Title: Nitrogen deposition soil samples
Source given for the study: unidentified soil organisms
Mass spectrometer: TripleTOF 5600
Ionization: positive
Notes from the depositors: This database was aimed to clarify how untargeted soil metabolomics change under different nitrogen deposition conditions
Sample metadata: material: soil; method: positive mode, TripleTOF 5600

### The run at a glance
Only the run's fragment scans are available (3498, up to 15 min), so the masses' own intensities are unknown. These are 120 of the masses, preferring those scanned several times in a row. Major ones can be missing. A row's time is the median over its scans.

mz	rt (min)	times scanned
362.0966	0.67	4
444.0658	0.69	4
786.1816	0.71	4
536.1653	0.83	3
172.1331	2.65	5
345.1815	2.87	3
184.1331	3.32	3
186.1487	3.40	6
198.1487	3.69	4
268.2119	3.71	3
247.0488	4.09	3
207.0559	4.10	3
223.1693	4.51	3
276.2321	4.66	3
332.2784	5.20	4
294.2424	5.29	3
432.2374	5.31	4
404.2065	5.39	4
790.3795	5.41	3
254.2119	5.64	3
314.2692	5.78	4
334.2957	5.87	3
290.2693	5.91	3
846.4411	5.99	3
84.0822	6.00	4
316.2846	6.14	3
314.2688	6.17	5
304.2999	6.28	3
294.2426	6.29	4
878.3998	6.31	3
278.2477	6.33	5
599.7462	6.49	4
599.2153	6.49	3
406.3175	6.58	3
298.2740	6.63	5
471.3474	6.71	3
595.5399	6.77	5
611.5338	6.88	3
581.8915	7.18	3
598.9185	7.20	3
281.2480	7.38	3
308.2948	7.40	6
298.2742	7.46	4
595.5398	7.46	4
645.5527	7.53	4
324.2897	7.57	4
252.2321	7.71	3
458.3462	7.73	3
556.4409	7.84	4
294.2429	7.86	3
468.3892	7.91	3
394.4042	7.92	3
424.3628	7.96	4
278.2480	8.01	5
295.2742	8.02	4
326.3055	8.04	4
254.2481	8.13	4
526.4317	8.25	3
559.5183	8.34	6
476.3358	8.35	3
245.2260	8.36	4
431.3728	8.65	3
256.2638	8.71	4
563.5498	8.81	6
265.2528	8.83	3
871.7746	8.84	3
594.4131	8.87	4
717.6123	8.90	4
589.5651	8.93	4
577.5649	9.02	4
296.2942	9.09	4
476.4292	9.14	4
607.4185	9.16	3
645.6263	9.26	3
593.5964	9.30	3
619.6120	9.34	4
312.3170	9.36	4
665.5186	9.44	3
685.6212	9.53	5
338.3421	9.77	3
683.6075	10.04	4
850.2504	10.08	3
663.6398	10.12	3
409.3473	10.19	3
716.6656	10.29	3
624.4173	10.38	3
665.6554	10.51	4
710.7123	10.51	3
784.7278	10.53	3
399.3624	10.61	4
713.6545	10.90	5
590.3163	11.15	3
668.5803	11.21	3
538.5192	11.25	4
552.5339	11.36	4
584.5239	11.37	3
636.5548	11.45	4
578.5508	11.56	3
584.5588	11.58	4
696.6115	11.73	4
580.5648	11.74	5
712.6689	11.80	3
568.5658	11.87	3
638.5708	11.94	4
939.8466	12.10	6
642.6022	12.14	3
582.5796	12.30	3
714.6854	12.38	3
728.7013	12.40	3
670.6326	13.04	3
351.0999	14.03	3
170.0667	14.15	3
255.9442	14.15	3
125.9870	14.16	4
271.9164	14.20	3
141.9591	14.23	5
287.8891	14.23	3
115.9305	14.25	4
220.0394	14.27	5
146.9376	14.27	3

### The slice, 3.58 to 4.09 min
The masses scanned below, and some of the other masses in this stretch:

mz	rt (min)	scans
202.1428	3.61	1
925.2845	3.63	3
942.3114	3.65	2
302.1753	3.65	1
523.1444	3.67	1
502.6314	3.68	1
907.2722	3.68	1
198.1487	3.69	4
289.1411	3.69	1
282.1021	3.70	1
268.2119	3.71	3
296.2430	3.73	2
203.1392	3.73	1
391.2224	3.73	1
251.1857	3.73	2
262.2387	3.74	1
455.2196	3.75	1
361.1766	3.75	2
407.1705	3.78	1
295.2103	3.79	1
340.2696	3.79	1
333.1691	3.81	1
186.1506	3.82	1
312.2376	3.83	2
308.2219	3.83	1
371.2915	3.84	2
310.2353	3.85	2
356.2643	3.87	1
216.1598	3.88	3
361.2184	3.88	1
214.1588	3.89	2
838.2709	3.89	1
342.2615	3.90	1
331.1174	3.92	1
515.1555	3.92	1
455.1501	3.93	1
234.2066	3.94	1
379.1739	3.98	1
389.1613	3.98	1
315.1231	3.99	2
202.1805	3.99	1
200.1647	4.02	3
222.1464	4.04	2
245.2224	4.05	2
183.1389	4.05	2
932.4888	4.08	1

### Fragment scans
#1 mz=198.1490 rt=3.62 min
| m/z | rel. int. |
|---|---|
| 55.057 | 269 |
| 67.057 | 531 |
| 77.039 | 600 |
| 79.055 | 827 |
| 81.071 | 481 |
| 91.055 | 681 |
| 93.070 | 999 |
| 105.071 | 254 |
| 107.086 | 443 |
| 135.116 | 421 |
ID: Composition C11H20NO2+; not identified further. Estimated probability 1.00.

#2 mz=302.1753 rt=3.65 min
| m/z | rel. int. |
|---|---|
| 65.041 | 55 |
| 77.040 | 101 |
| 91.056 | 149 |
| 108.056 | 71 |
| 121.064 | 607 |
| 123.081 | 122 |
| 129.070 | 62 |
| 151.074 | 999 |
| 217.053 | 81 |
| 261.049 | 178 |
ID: Composition C18H24NO3+; not identified further. Estimated probability 0.95. Likely class: Benzene and substituted derivatives.

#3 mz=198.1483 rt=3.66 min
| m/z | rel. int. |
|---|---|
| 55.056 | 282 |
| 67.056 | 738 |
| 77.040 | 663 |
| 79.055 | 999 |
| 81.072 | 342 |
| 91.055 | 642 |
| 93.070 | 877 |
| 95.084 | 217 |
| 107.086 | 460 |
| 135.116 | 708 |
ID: Composition C11H20NO2+; not identified further. Estimated probability 1.00.

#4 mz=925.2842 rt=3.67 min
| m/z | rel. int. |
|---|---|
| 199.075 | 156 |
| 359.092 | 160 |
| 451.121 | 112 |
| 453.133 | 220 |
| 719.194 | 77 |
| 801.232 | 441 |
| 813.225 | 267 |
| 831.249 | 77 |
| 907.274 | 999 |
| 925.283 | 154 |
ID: Mass differences fit H2O to 907.274. [M+H]+ of C56H44O13; a weak lead is Kobophenol A, Oc1ccc(C2Oc3cc(O)cc(C4c5c(cc(O)cc5C5C(c6ccc(O)cc6)OC(c6ccc(O)cc6)C5c5cc(O)cc(O)c5)OC4c4ccc(O)cc4)c3C2c2cc(O)cc(O)c2)cc1 or something close to it. Estimated probability 0.51. Likely class: 2-arylbenzofuran flavonoids.
Candidates for C56H44O13 [M+H]+, with the chance of each:
Kobophenol A, Oc1ccc(C2Oc3cc(O)cc(C4c5c(cc(O)cc5C5C(c6ccc(O)cc6)OC(c6ccc(O)cc6)C5c5cc(O)cc(O)c5)OC4c4ccc(O)cc4)c3C2c2cc(O)cc(O)c2)cc1, p=0.15
Oc1ccc(C(O)C2c3c(C4c5cc(O)cc6c5C(c5cc(O)cc(O)c5C4c4ccc(O)cc4)C(c4ccc(O)cc4)O6)c(O)cc(O)c3C(c3ccc(O)cc3)C2c2cc(O)cc(O)c2)cc1, p=0.06
Oc1ccc(C(O)C2c3c4c(cc(O)c3C(c3ccc(O)cc3)C2c2cc(O)cc(O)c2)OC(c2ccc(O)cc2)C4c2cc(O)cc3c2C(c2cc(O)cc(O)c2)C(c2ccc(O)cc2)O3)cc1 (in silico), p=0.05
something else, p=0.74

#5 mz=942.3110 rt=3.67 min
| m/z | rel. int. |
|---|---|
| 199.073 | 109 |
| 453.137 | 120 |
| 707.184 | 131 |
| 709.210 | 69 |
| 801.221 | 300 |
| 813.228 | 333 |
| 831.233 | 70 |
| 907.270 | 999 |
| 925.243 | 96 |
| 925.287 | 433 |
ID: Elutes with scan 4, and the two masses fit one molecule, C56H44O13, as [M+H]+ there and [M+NH4]+ here. The ion is then C56H48NO13+.

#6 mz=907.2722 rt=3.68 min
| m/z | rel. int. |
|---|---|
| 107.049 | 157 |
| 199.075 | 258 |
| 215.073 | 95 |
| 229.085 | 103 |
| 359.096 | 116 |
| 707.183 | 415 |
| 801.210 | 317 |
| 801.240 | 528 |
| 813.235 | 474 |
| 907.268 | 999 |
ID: Elutes with scan 4, and the two masses fit one molecule, C56H44O13, as [M+H]+ there and [M+H-H2O]+ here. The ion is then C56H43O12+.

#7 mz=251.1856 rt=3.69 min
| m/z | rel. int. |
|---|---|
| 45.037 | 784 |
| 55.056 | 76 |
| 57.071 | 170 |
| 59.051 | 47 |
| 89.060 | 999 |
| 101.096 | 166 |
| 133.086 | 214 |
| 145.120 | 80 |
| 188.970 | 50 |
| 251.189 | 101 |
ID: [M+H]+ of C12H26O5; a weak lead is Tetraethyleneglycol monobutyl ether, CCCCOCCOCCOCCOCCO or something close to it. Estimated probability 0.58. Likely class: Organooxygen compounds.
Candidates for C12H26O5 [M+H]+, with the chance of each:
Tetraethyleneglycol monobutyl ether, CCCCOCCOCCOCCOCCO, p=0.36
something else, p=0.64

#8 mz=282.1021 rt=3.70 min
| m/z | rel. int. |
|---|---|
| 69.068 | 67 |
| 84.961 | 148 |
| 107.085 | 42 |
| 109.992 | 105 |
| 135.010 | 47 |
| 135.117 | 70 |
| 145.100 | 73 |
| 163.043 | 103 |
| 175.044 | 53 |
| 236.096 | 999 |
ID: Mass differences fit CH2O2 to 236.096. Fragments with one fitting formula: 135.117 C10H15+. Formula: undetermined. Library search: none.

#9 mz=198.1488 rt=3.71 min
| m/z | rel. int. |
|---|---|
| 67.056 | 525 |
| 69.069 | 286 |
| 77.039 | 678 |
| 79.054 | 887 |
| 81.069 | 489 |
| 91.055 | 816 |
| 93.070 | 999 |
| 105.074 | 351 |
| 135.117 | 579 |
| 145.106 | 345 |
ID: Composition C11H20NO2+; not identified further. Estimated probability 1.00.

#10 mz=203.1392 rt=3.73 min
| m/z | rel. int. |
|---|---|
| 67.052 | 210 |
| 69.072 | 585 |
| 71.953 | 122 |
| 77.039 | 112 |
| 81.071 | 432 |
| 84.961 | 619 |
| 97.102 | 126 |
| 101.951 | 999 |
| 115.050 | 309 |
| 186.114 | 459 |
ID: Mass differences fit NH3 to 186.114. Best ion formula, uncertain: C9H19N2O3+. This spectrum alone may not be enough to confirm it. Much of the strong signal is not assigned to this ion.

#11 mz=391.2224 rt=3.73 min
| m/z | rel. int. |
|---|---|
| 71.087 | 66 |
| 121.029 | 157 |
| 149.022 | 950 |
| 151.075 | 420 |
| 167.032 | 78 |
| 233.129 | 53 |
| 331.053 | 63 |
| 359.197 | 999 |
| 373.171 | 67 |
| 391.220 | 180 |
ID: Mass differences fit CH4O to 359.197. Fragments with one fitting formula: 71.087 C5H11+. Formula: undetermined. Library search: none.

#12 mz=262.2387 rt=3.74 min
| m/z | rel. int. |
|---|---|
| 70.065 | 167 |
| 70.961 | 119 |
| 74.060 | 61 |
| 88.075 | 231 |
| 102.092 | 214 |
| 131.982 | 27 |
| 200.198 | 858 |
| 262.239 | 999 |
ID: Composition C14H32NO3+; not identified further.

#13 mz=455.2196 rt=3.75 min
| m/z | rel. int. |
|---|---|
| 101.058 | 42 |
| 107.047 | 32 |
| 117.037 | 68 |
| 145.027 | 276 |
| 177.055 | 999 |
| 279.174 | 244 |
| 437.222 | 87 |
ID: C25H31N2O6+; most likely C25H30N2O6 as [M+H]+. No structure assigned. Estimated probability 0.98.
Candidates for C25H30N2O6 [M+H]+, with the chance of each:
COc1cc(C=CC(=O)NCCCCCNC(=O)C=Cc2ccc(O)c(OC)c2)ccc1O (in silico), p=0.21
something else, p=0.79

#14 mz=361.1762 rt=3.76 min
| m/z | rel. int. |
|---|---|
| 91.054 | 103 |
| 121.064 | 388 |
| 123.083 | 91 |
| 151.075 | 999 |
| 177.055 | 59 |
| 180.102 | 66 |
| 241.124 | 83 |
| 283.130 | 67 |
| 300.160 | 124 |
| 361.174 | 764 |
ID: Best ion formula, uncertain: C19H25N2O5+. Estimated probability 0.60.

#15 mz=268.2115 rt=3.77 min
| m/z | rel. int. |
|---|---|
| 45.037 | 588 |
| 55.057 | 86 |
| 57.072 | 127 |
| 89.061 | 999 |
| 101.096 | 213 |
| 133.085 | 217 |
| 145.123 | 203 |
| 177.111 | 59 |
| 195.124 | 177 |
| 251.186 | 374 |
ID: Appears at about the same time as scan 7, and together they fit one molecule, C12H26O5, as [M+H]+ there and [M+NH4]+ here. Mass differences fit NH3 to 251.186. [M+NH4]+ of C12H26O5, probably Tetraethyleneglycol monobutyl ether, CCCCOCCOCCOCCOCCO. Estimated probability 0.88. Likely class: Organooxygen compounds.
Candidates for C12H26O5 [M+NH4]+, with the chance of each:
Tetraethyleneglycol monobutyl ether, CCCCOCCOCCOCCOCCO, p=0.88
something else, p=0.12

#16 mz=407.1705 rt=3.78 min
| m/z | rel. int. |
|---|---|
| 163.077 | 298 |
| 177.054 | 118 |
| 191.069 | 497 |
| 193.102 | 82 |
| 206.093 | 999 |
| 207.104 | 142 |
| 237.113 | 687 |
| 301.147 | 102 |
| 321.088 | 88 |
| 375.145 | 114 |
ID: Mass differences fit CH4O to 375.145. Candidate ion formulas, none certain: C22H23N4O4+ 0.14. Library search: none.

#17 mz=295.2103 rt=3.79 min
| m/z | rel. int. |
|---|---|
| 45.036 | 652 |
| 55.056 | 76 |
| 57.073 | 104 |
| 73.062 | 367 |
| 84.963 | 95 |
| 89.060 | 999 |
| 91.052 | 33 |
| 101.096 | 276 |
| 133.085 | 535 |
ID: [M+H]+ of C14H30O6; best candidate, uncertain: 2-[2-[2-[2-(2-butoxyethoxy)ethoxy]ethoxy]ethoxy]ethanol, CCCCOCCOCCOCCOCCOCCO. Estimated probability 0.65. Likely class: Organooxygen compounds.
Candidates for C14H30O6 [M+H]+, with the chance of each:
2-[2-[2-[2-(2-butoxyethoxy)ethoxy]ethoxy]ethoxy]ethanol, CCCCOCCOCCOCCOCCOCCO, p=0.65
something else, p=0.35

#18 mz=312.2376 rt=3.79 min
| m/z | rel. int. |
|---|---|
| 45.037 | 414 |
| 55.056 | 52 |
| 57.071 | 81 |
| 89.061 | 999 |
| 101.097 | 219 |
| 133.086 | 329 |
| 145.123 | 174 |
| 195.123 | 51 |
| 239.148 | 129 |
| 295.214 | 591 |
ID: Comes out with scan 17, and the two masses fit one molecule, C14H30O6, as [M+H]+ there and [M+NH4]+ here. The ion is then C14H34NO6+.
Candidates for C14H30O6 [M+NH4]+, with the chance of each:
2-[2-[2-[2-(2-butoxyethoxy)ethoxy]ethoxy]ethoxy]ethanol, CCCCOCCOCCOCCOCCOCCO, p=0.46
something else, p=0.54

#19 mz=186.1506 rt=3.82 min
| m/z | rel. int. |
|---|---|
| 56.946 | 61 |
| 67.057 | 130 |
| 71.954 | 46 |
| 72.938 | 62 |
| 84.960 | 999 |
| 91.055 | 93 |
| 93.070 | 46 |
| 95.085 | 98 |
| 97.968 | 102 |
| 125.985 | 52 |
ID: Best ion formula, uncertain: C10H20NO2+. Another ion of the same compound would help confirm this. Much of the strong signal is not assigned to this ion.

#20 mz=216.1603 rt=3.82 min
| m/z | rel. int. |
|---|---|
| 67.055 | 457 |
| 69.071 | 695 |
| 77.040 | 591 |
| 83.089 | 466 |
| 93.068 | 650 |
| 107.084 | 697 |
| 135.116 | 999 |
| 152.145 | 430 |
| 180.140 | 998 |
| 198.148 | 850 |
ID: C11H22NO3+; most likely C11H21NO3 as [M+H]+. No structure assigned. Estimated probability 1.00.
Candidates for C11H21NO3 [M+H]+, with the chance of each:
11-amino-11-oxoundecanoic acid, NC(=O)CCCCCCCCCC(=O)O (in silico), p=0.21
something else, p=0.79

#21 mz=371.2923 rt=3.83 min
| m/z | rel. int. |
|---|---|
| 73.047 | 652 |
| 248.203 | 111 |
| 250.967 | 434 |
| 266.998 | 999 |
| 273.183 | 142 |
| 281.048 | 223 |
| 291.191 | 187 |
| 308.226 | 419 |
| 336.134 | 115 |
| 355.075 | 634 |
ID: Reads as siloxane background ion. Estimated probability 0.95.

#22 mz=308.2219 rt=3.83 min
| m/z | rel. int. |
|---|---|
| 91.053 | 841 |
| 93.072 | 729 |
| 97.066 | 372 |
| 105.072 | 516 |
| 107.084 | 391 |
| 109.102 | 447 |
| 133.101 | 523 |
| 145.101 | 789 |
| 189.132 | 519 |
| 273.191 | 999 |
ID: Best ion formula, uncertain: C18H30NO3+. Much of the strong signal is not assigned to this ion.

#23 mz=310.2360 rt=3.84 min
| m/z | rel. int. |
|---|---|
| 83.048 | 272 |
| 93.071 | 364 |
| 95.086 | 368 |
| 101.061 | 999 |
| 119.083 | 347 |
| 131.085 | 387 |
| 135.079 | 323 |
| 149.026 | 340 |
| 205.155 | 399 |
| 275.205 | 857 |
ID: Best ion formula, uncertain: C18H32NO3+. Estimated probability 0.84.

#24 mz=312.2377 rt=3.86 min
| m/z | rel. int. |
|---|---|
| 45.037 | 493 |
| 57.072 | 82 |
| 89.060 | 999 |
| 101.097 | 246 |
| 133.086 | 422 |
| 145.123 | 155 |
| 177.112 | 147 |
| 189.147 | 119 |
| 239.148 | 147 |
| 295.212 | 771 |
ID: Comes out with scan 17, and the two masses fit one molecule, C14H30O6, as [M+H]+ there and [M+NH4]+ here. The ion is then C14H34NO6+.
Candidates for C14H30O6 [M+NH4]+, with the chance of each:
2-[2-[2-[2-(2-butoxyethoxy)ethoxy]ethoxy]ethoxy]ethanol, CCCCOCCOCCOCCOCCOCCO, p=0.46
something else, p=0.54

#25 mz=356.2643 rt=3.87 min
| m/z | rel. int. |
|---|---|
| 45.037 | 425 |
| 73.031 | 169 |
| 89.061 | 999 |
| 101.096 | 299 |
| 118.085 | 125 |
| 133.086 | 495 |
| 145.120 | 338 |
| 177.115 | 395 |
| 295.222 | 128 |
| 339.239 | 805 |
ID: Composition C16H38NO7+; not identified further. Estimated probability 1.00. Likely class: Organooxygen compounds.

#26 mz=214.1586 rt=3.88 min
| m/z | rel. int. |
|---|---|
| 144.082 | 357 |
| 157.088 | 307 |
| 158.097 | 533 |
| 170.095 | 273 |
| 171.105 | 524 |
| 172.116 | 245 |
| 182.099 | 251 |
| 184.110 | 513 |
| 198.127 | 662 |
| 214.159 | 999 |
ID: Composition C15H20N+; not identified further. Estimated probability 1.00.

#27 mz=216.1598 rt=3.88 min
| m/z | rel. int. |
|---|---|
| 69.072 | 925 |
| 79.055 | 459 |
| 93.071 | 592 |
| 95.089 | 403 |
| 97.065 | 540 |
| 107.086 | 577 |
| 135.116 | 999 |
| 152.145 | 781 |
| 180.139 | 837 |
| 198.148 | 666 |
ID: C11H22NO3+; most likely C11H21NO3 as [M+H]+. No structure assigned. Estimated probability 1.00. Likely class: Fatty Acyls.
Candidates for C11H21NO3 [M+H]+, with the chance of each:
11-amino-11-oxoundecanoic acid, NC(=O)CCCCCCCCCC(=O)O (in silico), p=0.18
something else, p=0.82

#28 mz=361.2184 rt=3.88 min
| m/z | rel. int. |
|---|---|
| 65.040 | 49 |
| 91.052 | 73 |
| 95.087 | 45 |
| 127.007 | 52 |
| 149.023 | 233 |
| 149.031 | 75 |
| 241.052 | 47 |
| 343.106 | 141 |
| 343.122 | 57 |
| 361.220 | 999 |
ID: Composition C16H34NaO7+; not identified further. Another ion of the same compound would help confirm this.

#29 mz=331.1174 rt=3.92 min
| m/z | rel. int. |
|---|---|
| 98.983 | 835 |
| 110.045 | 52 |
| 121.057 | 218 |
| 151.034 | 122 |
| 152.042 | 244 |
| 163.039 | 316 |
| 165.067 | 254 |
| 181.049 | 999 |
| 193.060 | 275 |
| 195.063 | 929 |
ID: Best ion formula, uncertain: C18H19O6+. Much of the strong signal is not assigned to this ion.

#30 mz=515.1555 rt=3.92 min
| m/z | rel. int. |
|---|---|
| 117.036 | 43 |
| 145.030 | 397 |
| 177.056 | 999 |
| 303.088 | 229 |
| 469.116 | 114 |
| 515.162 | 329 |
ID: Formula only (level 4): ion C20H29F2O13+; adduct uncertain.

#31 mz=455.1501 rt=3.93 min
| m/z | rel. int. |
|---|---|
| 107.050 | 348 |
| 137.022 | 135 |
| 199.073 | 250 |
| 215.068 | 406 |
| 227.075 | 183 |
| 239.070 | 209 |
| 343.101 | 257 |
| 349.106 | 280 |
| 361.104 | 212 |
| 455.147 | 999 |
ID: Tentative: epsilon-viniferin (C28H22O6, [M+H]+), Oc1ccc(C=Cc2cc(O)cc3c2C(c2cc(O)cc(O)c2)C(c2ccc(O)cc2)O3)cc1, or a close isomer. Belongs to Phenylpropanoids and polyketides / 2-arylbenzofuran flavonoids.

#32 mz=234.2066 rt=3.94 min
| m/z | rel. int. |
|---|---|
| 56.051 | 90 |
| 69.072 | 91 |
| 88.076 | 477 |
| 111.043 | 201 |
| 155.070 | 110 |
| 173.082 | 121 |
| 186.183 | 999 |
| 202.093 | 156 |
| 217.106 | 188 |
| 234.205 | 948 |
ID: C12H28NO3+; most likely C12H27NO3 as [M+H]+. No structure assigned. Estimated probability 0.86.
Candidates for C12H27NO3 [M+H]+, with the chance of each:
N,N-bis(2-hydroxyethyl)octan-1-amine oxide, CCCCCCCC[N+]([O-])(CCO)CCO, p=0.48
something else, p=0.52

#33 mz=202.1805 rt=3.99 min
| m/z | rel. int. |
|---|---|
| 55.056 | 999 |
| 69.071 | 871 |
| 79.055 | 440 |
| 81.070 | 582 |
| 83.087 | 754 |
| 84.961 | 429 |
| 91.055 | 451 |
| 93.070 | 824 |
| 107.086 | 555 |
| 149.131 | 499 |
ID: C11H24NO2+; most likely C11H23NO2 as [M+H]+. No structure assigned.

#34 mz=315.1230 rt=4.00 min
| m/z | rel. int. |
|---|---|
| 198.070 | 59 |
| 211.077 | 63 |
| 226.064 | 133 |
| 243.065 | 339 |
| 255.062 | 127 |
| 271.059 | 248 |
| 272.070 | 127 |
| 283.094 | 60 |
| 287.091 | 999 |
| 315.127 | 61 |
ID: Mass differences fit C2H4 to 287.091. Best ion formula, uncertain: C18H19O5+. Estimated probability 0.61.

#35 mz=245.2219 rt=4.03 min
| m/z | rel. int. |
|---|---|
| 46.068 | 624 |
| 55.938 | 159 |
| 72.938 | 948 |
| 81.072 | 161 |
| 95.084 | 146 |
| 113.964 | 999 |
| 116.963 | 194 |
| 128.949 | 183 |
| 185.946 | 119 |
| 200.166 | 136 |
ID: Mass differences fit C2H7N to 200.166. Formula: undetermined. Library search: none.

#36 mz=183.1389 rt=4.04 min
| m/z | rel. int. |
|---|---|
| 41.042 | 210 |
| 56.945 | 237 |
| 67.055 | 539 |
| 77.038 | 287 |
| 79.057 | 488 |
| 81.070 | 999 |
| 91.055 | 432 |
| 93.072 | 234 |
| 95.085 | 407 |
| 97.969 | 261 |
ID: Best ion formula, uncertain: C11H19O2+. Another ion of the same compound would help confirm this. Estimated probability 0.81.

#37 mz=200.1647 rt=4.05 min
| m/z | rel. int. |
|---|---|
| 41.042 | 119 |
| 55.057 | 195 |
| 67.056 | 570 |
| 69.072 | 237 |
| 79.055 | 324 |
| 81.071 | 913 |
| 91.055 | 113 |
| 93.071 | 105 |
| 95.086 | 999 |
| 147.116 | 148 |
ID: Composition C11H22NO2+; not identified further. Estimated probability 0.98.

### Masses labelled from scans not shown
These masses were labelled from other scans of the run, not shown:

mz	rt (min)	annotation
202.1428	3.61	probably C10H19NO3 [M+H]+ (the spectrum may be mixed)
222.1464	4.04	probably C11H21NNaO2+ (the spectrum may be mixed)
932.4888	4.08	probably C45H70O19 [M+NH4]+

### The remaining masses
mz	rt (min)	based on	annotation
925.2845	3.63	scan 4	tentatively Kobophenol A or an isomer, C56H44O13 [M+H]+
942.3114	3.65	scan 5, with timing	probably [M+NH4]+ of the molecule that gives 925.2845 (tentatively Kobophenol A or an isomer)
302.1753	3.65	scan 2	C18H24NO3+
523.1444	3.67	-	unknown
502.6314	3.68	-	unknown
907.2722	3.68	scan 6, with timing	probably [M+H-H2O]+ of the molecule that gives 925.2845 (tentatively Kobophenol A or an isomer)
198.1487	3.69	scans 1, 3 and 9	C11H20NO2+
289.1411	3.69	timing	probably [M+K]+ of the molecule that gives 268.2119 (likely Tetraethyleneglycol monobutyl ether), usually a lab contaminant
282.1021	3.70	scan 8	unknown
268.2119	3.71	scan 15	likely Tetraethyleneglycol monobutyl ether, C12H26O5 [M+NH4]+, usually a lab contaminant
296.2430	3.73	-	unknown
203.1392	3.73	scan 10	tentatively C9H19N2O3+ (the spectrum may be mixed)
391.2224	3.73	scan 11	unknown
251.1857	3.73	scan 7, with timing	probably [M+H]+ of the molecule that gives 268.2119 (likely Tetraethyleneglycol monobutyl ether), usually a lab contaminant
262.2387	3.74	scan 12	probably C14H32NO3+
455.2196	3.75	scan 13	probably C25H30N2O6 [M+H]+
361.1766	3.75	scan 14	tentatively C19H25N2O5+
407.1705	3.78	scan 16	unknown
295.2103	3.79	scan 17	tentatively 2-[2-[2-[2-(2-butoxyethoxy)ethoxy]ethoxy]ethoxy]ethanol, C14H30O6 [M+H]+, usually a lab contaminant
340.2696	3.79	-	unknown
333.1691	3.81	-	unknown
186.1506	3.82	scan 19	tentatively C10H20NO2+ (the spectrum may be mixed)
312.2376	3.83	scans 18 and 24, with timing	probably [M+NH4]+ of the molecule that gives 295.2103 (C14H30O6), usually a lab contaminant
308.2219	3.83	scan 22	tentatively C18H30NO3+ (the spectrum may be mixed)
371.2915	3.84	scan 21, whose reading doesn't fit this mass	unknown
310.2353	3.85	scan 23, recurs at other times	tentatively C18H32NO3+ (perhaps background, or a peak's tail)
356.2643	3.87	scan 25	C16H38NO7+
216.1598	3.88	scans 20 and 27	probably C11H21NO3 [M+H]+
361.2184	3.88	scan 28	probably C16H34NaO7+
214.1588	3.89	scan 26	C15H20N+
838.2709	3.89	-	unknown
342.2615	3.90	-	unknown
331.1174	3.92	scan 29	tentatively C18H19O6+ (the spectrum may be mixed)
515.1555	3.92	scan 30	C20H29F2O13+
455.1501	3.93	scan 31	tentatively epsilon-viniferin or an isomer, C28H22O6 [M+H]+
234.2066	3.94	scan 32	probably C12H27NO3 [M+H]+
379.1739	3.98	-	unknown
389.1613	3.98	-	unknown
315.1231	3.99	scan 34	tentatively C18H19O5+
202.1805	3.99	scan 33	probably C11H23NO2 [M+H]+
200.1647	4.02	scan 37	C11H22NO2+
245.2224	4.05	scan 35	unknown
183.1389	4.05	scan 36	tentatively C11H19O2+

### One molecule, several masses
- At 3.63 min, 3 masses probably come from one molecule, tentatively Kobophenol A or an isomer (C56H44O13): 925.2845 [M+H]+, 942.3114 [M+NH4]+ and 907.2722 [M+H-H2O]+.
- At 3.71 min, 3 masses probably come from one molecule, likely Tetraethyleneglycol monobutyl ether (C12H26O5), usually a lab contaminant: 268.2119 [M+NH4]+, 251.1857 [M+H]+ and 289.1411 [M+K]+.
- At 3.79 min, 2 masses probably come from one molecule, tentatively 2-[2-[2-[2-(2-butoxyethoxy)ethoxy]ethoxy]ethoxy]ethanol (C14H30O6), usually a lab contaminant: 295.2103 [M+H]+ and 312.2376 [M+NH4]+.